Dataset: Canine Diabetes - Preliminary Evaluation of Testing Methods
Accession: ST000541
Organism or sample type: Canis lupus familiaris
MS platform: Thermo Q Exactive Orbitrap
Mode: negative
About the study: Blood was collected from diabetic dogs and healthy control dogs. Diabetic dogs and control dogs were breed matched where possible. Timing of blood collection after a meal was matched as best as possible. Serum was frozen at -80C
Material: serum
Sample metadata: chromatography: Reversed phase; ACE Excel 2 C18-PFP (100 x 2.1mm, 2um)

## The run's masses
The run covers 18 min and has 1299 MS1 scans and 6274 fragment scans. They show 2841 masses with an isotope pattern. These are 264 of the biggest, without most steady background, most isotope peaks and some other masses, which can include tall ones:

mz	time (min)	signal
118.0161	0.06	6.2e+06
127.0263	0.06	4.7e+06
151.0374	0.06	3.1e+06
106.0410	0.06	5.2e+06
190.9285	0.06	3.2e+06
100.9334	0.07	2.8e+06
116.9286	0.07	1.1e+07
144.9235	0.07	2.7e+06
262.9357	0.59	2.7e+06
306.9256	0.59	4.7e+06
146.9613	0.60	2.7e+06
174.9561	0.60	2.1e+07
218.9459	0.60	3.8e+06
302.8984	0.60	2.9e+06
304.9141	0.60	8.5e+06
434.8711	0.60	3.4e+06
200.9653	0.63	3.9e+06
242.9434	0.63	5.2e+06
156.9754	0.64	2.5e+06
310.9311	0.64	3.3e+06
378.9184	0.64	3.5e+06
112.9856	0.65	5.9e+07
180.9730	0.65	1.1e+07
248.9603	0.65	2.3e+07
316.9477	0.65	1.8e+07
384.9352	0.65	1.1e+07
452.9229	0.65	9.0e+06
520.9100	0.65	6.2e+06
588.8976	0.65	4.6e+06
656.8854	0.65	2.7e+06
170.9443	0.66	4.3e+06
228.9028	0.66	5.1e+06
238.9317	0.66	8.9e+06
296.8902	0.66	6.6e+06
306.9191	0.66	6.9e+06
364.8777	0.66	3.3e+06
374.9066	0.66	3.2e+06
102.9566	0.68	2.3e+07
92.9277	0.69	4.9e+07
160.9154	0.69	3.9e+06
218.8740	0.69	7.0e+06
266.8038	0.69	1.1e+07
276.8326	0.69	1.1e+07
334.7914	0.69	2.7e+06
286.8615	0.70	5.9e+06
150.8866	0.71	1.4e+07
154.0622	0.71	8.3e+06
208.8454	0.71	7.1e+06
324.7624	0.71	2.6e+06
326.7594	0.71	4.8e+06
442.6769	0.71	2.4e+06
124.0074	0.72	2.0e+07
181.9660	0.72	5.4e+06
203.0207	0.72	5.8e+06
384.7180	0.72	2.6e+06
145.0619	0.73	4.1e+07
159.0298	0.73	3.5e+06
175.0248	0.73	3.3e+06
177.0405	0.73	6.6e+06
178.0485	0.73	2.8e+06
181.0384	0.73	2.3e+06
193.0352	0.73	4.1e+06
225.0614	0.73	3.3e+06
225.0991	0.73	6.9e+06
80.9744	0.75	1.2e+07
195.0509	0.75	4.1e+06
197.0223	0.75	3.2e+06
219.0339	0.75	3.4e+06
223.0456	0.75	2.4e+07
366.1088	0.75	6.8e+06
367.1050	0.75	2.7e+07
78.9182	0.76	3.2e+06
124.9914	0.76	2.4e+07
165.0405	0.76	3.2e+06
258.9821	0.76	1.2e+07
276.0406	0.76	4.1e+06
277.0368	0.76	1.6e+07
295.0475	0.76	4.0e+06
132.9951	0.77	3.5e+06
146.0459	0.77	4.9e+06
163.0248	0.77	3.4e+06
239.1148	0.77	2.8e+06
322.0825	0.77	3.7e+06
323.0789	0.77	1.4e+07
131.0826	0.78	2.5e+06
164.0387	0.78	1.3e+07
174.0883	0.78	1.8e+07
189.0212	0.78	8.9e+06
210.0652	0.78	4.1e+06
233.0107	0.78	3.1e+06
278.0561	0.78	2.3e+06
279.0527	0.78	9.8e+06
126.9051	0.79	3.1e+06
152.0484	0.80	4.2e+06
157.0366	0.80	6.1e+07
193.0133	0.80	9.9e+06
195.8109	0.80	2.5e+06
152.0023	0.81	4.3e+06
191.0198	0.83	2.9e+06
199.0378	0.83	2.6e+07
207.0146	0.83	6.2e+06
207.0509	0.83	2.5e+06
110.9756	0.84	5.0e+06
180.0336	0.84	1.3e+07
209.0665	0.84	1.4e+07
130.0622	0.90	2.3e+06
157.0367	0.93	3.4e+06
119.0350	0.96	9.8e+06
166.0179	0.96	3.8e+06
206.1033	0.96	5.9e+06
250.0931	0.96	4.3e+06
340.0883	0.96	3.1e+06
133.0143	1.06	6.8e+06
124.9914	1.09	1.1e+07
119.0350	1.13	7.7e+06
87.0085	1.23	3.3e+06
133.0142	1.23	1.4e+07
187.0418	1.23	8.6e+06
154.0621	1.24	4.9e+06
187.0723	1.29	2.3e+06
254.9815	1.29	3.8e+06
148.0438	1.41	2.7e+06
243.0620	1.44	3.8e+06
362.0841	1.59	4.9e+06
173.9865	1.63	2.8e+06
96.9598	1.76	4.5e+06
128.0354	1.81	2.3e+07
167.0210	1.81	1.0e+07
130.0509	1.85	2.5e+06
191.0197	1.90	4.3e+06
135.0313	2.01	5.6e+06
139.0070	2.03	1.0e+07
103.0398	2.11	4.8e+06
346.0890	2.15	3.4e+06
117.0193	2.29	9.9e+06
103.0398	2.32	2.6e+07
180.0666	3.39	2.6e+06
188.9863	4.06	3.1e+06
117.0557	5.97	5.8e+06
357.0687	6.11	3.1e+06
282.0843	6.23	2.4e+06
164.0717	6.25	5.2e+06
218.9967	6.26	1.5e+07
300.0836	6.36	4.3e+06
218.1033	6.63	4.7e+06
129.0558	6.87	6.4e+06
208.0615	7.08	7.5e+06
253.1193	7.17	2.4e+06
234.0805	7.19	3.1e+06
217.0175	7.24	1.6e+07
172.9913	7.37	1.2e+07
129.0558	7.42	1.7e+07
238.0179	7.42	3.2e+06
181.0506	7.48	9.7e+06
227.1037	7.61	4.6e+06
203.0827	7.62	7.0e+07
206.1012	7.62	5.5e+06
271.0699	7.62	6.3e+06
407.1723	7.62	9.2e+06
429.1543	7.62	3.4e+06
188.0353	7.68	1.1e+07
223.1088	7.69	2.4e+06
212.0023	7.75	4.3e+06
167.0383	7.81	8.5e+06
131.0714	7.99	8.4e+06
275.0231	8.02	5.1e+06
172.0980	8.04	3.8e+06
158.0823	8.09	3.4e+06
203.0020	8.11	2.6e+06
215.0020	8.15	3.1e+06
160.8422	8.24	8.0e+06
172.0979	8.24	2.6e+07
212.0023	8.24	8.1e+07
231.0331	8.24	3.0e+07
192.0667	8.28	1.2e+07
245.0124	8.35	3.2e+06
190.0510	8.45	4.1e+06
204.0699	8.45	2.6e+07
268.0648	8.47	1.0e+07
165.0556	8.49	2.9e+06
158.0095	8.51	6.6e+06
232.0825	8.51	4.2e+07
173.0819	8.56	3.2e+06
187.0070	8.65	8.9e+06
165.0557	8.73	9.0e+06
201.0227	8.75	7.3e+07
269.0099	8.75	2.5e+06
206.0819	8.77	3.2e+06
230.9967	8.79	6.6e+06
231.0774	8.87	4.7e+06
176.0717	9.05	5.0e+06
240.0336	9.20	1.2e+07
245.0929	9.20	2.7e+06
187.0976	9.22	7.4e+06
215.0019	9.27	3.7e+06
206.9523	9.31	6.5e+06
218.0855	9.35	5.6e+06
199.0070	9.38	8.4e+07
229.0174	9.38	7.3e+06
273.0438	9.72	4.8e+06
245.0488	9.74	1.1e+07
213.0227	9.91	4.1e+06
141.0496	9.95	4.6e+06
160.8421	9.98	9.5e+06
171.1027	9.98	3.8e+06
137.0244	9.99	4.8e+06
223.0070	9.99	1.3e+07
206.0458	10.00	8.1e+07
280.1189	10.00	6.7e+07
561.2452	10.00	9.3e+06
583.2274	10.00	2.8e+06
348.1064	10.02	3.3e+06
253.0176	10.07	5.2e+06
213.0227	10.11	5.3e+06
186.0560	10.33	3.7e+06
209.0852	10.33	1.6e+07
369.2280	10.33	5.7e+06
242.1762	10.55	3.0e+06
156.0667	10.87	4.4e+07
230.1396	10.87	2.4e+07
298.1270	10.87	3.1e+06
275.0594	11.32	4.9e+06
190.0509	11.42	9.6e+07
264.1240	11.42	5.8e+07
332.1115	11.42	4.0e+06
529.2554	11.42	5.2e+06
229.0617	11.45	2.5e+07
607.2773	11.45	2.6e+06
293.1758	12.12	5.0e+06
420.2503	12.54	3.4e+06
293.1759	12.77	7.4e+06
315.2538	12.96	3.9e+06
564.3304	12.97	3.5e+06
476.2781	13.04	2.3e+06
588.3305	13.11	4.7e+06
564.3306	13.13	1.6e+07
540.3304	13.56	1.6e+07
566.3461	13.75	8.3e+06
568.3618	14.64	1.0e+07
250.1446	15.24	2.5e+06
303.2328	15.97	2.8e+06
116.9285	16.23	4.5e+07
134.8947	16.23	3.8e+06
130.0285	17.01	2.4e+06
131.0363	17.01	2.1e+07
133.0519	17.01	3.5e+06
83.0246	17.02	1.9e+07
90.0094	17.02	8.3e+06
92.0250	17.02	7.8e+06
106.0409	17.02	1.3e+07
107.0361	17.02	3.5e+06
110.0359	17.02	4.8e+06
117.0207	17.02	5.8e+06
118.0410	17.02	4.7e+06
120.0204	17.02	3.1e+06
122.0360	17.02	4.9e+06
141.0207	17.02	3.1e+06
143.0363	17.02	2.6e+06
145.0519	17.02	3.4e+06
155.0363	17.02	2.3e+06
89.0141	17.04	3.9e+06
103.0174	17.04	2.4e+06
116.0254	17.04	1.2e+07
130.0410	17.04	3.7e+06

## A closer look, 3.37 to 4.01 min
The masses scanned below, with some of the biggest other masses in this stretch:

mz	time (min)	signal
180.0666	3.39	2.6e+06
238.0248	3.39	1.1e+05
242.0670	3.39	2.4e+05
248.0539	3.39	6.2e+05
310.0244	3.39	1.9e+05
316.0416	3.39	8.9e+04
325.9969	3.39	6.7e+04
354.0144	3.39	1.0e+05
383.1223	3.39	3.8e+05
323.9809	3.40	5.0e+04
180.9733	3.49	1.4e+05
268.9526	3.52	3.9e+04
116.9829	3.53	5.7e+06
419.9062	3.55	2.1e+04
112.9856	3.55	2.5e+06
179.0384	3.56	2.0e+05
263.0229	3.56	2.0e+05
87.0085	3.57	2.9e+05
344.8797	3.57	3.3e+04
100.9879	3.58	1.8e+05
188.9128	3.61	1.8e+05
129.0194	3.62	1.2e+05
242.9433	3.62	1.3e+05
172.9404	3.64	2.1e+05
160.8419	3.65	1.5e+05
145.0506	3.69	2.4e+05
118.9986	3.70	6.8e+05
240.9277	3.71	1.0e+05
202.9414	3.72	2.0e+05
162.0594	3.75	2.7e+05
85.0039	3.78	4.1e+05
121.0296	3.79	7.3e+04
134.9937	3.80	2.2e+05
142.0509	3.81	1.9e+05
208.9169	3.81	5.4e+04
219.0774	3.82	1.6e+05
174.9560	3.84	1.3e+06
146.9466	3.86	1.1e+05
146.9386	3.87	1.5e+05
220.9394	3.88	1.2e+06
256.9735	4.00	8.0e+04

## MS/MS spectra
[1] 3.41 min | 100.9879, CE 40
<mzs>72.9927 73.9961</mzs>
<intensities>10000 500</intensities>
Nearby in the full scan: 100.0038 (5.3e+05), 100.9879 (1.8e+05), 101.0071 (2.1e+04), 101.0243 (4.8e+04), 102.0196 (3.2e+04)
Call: C3HO4-; most likely C3H2O4 as [M-H]-. No structure assigned.
Peak assignments: 72.9927 C2HO3- (CO lost)
Candidates, with the chance of each: 0.13 4-hydroxyoxetane-2,3-dione, O=C1OC(O)C1=O as [M-H]-; 0.09 2,3-Dioxopropanoic acid, O=CC(=O)C(=O)O as [M-H]-; 0.06 2,5,6-trioxatricyclo[2.1.1.01,4]hexan-3-ol, OC1OC23OC12O3 as [M-H]-; 0.04 formyl 2-oxoacetate, O=COC(=O)C=O as [M-H]-; 0.03 Tartronic acid, O=C(O)C(O)C(=O)O as [M-H-H2O]-; 0.65 other

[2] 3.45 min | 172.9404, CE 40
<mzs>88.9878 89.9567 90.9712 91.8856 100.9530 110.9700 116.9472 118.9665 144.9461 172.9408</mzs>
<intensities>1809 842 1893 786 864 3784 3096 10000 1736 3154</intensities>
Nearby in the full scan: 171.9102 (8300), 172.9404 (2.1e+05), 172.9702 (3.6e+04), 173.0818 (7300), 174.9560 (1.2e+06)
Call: Reads as inorganic or metal-containing ion.

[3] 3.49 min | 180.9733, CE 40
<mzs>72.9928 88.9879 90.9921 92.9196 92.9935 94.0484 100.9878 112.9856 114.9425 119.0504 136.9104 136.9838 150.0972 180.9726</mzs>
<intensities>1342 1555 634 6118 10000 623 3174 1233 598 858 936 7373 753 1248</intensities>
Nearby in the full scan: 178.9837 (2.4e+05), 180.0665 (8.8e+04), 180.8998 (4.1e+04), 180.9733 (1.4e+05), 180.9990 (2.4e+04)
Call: Reads as inorganic or metal-containing ion.

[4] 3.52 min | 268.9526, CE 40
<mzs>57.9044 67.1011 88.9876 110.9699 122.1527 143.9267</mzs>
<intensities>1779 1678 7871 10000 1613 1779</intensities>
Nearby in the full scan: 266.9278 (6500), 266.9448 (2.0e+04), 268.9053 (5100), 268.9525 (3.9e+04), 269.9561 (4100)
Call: Reads as inorganic or metal-containing ion.

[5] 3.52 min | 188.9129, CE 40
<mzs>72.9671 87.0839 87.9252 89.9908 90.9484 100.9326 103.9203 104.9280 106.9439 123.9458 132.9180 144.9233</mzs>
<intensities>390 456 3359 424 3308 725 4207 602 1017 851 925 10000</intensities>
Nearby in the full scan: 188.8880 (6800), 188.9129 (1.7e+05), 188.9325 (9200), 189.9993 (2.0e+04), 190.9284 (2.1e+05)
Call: Reads as inorganic or metal-containing ion.

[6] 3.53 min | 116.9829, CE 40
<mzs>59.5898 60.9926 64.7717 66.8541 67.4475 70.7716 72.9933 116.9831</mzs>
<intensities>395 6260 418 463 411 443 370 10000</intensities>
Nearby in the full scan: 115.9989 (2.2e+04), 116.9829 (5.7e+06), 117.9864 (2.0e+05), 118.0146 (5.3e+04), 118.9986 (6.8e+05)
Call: C3HO5-; most likely C3H2O5 as [M-H]-. No structure assigned. Likely class: Carboxylic acids and derivatives.
Peak assignments: 60.9926 CHO3- (C2O2 lost); 72.9933 C2HO3- (CO2 lost); 116.9831 C3HO5- (precursor)
Candidates for C3H2O5 [M-H]-, with the chance of each: 0.06 carboxy 2-oxoacetate, O=CC(=O)OC(=O)O; 0.06 Mesoxalic acid, O=C(O)C(=O)C(=O)O; 0.88 other

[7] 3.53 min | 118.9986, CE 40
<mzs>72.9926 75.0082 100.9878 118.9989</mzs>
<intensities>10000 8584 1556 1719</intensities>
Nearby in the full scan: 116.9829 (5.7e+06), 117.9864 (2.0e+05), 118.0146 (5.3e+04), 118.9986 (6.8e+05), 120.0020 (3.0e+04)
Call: Ion formula C3H3O5-; adduct and structure open.
Peak assignments: 72.9926 C2HO3- (CH2O2 lost); 75.0082 C2H3O3- (CO2 lost); 100.9878 C3HO4- (H2O lost); 118.9989 C3H3O5- (precursor)

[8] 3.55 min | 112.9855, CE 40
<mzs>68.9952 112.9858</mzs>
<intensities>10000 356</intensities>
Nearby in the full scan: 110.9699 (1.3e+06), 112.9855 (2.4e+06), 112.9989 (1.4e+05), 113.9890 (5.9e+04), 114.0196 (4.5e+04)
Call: Likely Trifluoroacetic acid, O=C(O)C(F)(F)F (C2HF3O2, [M-H]-). Likely class: Carboxylic acids and derivatives.
Peak assignments: 68.9952 CF3- (CO2 lost); 112.9858 C2F3O2- (precursor)
Candidates for C2HF3O2 [M-H]-, with the chance of each: 0.81 Trifluoroacetic acid, O=C(O)C(F)(F)F; 0.19 other

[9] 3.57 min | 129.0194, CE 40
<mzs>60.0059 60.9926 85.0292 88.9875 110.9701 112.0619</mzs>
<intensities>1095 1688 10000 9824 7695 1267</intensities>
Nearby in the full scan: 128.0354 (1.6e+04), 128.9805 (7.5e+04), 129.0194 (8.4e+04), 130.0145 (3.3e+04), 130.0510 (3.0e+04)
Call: C5H5O4-; most likely C5H6O4 as [M-H]-. No structure assigned.
Peak assignments: 60.9926 CHO3- (C4H4O lost); 85.0292 C4H5O2- (CO2 lost); 88.9875 C2HO4- (C3H4 lost)

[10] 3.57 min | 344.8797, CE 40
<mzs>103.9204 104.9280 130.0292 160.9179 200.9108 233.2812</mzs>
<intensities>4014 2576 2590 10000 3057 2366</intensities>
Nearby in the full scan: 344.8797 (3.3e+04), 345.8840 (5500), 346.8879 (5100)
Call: Reads as inorganic or metal-containing ion.

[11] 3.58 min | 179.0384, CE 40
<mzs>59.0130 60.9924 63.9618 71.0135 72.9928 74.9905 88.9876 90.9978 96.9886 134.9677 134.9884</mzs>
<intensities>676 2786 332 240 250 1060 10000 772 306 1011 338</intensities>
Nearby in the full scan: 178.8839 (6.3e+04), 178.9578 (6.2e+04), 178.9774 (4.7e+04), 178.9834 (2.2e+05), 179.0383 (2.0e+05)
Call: Tentative composition C6H11O4S-. The spectrum may be mixed.
Peak assignments: 59.0130 C2H3O2-; 60.9924 CHO3-; 74.9905 C2H3OS-; 88.9876 C2HO4- (C4H10S lost)

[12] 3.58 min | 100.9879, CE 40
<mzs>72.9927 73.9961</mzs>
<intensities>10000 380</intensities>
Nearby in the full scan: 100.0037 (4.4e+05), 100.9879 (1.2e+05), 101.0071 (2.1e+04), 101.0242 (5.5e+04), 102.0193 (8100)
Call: C3HO4-; most likely C3H2O4 as [M-H]-. No structure assigned.
Peak assignments: 72.9927 C2HO3- (CO lost)
Candidates, with the chance of each: 0.13 4-hydroxyoxetane-2,3-dione, O=C1OC(O)C1=O as [M-H]-; 0.09 2,3-Dioxopropanoic acid, O=CC(=O)C(=O)O as [M-H]-; 0.06 2,5,6-trioxatricyclo[2.1.1.01,4]hexan-3-ol, OC1OC23OC12O3 as [M-H]-; 0.04 formyl 2-oxoacetate, O=COC(=O)C=O as [M-H]-; 0.03 Tartronic acid, O=C(O)C(O)C(=O)O as [M-H-H2O]-; 0.65 other

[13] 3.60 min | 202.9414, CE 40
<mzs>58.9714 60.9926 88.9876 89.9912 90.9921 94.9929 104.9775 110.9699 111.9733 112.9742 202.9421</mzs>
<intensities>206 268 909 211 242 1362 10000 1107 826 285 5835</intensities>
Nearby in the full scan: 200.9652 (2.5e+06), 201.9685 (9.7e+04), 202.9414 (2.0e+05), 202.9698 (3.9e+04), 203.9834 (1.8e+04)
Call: Reads as inorganic or metal-containing ion.

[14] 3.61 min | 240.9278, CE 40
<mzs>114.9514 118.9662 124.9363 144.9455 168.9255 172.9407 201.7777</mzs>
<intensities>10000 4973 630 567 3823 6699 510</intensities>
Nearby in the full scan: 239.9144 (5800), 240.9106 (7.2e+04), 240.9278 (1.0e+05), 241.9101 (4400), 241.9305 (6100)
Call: Reads as inorganic or metal-containing ion.

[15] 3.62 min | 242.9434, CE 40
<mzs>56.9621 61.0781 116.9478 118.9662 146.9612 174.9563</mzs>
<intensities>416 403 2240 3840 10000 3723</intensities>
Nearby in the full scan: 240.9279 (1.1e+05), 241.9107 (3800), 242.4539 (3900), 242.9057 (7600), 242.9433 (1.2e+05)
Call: Reads as inorganic or metal-containing ion.

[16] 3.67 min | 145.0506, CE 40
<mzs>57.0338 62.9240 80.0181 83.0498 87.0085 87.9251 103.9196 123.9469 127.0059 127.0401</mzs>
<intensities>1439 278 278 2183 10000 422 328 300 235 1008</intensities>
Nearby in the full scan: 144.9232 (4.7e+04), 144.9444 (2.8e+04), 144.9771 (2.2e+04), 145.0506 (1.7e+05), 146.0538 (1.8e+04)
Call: Ion formula C6H9O4-; adduct and structure open.
Peak assignments: 57.0338 C3H5O- (C3H4O3 lost); 83.0498 C5H7O- (CH2O3 lost); 87.0085 C3H3O3- (C3H6O lost); 127.0401 C6H7O3- (H2O lost)

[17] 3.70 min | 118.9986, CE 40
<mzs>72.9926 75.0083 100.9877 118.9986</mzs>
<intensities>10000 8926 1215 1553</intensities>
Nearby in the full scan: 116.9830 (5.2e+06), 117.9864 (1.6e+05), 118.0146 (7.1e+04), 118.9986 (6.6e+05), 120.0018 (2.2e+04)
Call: Ion formula C3H3O5-; adduct and structure open.
Peak assignments: 72.9926 C2HO3- (CH2O2 lost); 75.0083 C2H3O3- (CO2 lost); 100.9877 C3HO4- (H2O lost); 118.9986 C3H3O5- (precursor)

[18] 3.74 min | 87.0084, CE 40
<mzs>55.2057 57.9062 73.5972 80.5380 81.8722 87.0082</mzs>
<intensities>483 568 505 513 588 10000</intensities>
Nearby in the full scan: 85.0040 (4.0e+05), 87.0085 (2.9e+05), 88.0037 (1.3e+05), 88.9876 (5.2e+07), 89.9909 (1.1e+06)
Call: Tentative composition C3H3O3-. This ion alone may not settle the call.

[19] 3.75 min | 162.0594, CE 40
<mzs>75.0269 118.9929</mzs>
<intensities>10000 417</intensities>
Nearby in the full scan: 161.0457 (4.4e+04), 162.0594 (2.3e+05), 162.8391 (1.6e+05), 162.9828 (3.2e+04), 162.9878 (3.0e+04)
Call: C6H12NO2S-; most likely C6H13NO2S as [M-H]-. No structure assigned.
Peak assignments: 75.0269 C3H7S- (C3H5NO2 lost)
Candidates for C6H13NO2S [M-H]-, with the chance of each: 0.11 Ethionine, CCSCCC(N)C(=O)O; 0.89 other

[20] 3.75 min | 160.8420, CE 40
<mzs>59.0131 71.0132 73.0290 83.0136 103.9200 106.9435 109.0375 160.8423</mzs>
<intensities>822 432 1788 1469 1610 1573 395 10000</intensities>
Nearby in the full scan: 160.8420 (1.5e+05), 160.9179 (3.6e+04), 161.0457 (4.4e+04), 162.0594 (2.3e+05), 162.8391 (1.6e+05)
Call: Reads as inorganic or metal-containing ion. A better scan would help confirm this.

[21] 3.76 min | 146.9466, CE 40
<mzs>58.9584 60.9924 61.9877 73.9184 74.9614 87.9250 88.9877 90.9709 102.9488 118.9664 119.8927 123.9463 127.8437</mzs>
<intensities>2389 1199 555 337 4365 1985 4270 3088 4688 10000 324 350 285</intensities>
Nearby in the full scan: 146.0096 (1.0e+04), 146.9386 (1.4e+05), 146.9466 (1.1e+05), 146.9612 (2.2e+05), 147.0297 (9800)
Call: Reads as inorganic or metal-containing ion. The spectrum may be mixed.

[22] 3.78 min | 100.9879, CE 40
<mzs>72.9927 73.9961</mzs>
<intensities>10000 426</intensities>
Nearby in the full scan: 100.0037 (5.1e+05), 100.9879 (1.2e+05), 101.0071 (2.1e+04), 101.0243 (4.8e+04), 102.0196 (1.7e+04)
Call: C3HO4-; most likely C3H2O4 as [M-H]-. No structure assigned.
Peak assignments: 72.9927 C2HO3- (CO lost)
Candidates, with the chance of each: 0.13 4-hydroxyoxetane-2,3-dione, O=C1OC(O)C1=O as [M-H]-; 0.09 2,3-Dioxopropanoic acid, O=CC(=O)C(=O)O as [M-H]-; 0.06 2,5,6-trioxatricyclo[2.1.1.01,4]hexan-3-ol, OC1OC23OC12O3 as [M-H]-; 0.04 formyl 2-oxoacetate, O=COC(=O)C=O as [M-H]-; 0.03 Tartronic acid, O=C(O)C(O)C(=O)O as [M-H-H2O]-; 0.65 other

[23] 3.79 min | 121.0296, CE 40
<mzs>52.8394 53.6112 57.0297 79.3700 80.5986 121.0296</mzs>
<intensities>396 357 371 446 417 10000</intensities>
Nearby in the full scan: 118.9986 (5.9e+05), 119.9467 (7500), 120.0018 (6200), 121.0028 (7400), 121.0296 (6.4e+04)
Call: Tentative composition C7H5O2-. A better scan would help confirm this.

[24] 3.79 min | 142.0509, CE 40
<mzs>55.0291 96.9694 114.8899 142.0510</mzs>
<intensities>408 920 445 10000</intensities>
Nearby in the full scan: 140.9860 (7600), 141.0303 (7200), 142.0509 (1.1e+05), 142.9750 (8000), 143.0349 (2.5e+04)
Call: Tentative composition C6H8NO3-.

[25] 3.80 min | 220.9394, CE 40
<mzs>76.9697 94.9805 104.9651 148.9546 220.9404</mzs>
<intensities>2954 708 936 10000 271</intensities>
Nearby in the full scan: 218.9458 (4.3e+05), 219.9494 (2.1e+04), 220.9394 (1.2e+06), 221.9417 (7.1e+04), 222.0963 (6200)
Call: Reads as inorganic or metal-containing ion.

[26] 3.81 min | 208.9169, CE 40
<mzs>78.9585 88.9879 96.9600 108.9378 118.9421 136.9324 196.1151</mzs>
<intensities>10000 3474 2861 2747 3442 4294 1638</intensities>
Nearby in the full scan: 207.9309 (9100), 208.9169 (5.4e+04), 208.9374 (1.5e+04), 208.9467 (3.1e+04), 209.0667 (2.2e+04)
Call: Reads as inorganic or metal-containing ion. The spectrum may be mixed.

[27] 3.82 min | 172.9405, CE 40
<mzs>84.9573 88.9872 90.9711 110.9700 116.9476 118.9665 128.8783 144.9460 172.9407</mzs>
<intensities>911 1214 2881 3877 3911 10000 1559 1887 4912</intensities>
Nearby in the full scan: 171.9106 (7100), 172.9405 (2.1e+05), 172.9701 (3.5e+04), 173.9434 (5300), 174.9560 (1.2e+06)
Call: Reads as inorganic or metal-containing ion.

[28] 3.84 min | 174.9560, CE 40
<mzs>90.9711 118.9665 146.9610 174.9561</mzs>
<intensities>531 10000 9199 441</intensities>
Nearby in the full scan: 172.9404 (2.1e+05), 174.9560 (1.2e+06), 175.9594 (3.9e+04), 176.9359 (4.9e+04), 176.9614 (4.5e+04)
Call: Reads as calcium adduct ion (CaC3H3O6-).

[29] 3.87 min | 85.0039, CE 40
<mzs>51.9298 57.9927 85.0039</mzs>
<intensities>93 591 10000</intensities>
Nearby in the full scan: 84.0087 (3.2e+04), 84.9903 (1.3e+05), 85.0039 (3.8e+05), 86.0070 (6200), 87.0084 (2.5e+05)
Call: C2HN2O2-; most likely C2H2N2O2 as [M-H]-. No structure assigned.
Peak assignments: 57.9927 CNO2- (HCN lost); 85.0039 C2HN2O2- (precursor)

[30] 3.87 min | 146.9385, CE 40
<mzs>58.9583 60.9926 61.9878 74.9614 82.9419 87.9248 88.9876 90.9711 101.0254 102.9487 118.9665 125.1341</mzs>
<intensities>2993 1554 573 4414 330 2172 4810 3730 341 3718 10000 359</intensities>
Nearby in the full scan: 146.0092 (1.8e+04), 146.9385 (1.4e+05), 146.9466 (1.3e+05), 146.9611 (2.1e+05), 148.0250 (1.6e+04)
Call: Reads as inorganic or metal-containing ion. The spectrum may be mixed.

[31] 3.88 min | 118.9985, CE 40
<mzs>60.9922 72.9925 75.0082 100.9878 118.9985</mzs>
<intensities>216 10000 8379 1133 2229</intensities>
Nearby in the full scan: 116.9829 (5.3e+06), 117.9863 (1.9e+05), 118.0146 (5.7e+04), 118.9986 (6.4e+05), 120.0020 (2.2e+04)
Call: Ion formula C3H3O5-; adduct and structure open.
Peak assignments: 72.9925 C2HO3- (CH2O2 lost); 75.0082 C2H3O3- (CO2 lost); 100.9878 C3HO4- (H2O lost); 118.9985 C3H3O5- (precursor)

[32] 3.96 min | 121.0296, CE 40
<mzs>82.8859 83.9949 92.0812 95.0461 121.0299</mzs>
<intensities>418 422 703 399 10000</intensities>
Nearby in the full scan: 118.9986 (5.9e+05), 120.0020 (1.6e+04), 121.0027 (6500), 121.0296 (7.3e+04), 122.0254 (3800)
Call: Tentative composition C7H5O2-.

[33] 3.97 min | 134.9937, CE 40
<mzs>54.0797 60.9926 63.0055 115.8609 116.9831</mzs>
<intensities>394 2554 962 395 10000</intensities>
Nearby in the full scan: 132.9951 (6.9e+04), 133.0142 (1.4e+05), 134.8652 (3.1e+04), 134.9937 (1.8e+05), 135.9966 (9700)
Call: Tentative composition C3H3O6-.
Peak assignments: 60.9926 CHO3- (C2H2O3 lost); 116.9831 C3HO5- (H2O lost)

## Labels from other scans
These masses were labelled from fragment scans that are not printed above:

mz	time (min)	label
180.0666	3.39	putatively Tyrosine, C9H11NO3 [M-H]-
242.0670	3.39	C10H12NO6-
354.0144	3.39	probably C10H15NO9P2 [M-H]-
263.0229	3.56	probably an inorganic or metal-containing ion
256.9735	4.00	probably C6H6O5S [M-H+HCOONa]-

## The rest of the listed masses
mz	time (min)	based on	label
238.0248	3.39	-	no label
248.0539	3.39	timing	probably [M-H+HCOONa]- of the molecule that gives 180.0666 (putatively Tyrosine)
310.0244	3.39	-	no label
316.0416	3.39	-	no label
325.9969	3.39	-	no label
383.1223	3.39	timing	probably [2M+Na-2H]- of the molecule that gives 180.0666 (putatively Tyrosine)
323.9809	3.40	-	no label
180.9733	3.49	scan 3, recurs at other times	probably an inorganic or metal-containing ion (perhaps background, or a peak's tail)
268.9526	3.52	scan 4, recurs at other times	probably an inorganic or metal-containing ion (perhaps background, or a peak's tail)
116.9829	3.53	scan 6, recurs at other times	probably C3H2O5 [M-H]- (perhaps background, or a peak's tail)
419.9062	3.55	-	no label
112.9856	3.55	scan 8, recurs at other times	likely Trifluoroacetic acid, C2HF3O2 [M-H]-, usually a lab contaminant (perhaps background, or a peak's tail)
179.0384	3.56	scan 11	tentatively C6H11O4S- (the spectrum may be mixed)
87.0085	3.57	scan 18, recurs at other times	tentatively C3H3O3- (perhaps background, or a peak's tail)
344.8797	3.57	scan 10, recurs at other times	probably an inorganic or metal-containing ion (perhaps background, or a peak's tail)
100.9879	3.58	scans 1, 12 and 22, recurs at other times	probably C3H2O4 [M-H]- (perhaps background, or a peak's tail)
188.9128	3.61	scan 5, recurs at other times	probably an inorganic or metal-containing ion (perhaps background, or a peak's tail)
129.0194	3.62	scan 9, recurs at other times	probably C5H6O4 [M-H]- (perhaps background, or a peak's tail)
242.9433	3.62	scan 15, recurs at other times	probably an inorganic or metal-containing ion (perhaps background, or a peak's tail)
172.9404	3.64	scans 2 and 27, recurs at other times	probably an inorganic or metal-containing ion (perhaps background, or a peak's tail)
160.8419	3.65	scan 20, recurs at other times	probably an inorganic or metal-containing ion (perhaps background, or a peak's tail)
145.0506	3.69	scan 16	C6H9O4-
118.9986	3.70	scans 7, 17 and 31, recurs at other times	C3H3O5- (perhaps background, or a peak's tail)
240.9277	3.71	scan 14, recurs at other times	probably an inorganic or metal-containing ion (perhaps background, or a peak's tail)
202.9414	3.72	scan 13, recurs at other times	probably an inorganic or metal-containing ion (perhaps background, or a peak's tail)
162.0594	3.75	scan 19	probably C6H13NO2S [M-H]-
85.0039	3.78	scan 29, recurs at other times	probably C2H2N2O2 [M-H]- (perhaps background, or a peak's tail)
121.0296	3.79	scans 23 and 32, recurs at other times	tentatively C7H5O2- (perhaps background, or a peak's tail)
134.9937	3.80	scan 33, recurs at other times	tentatively C3H3O6- (perhaps background, or a peak's tail)
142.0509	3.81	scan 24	tentatively C6H8NO3-
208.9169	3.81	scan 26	probably an inorganic or metal-containing ion
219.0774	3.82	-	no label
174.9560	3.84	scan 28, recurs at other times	probably a calcium adduct ion (perhaps background, or a peak's tail)
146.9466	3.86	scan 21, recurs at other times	probably an inorganic or metal-containing ion (perhaps background, or a peak's tail)
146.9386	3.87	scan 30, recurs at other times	probably an inorganic or metal-containing ion (perhaps background, or a peak's tail)
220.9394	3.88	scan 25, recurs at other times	probably an inorganic or metal-containing ion (perhaps background, or a peak's tail)

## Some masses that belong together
- At 3.39 min, 3 masses probably come from one molecule, putatively Tyrosine (C9H11NO3): 180.0666 [M-H]-, 248.0539 [M-H+HCOONa]- and 383.1223 [2M+Na-2H]-.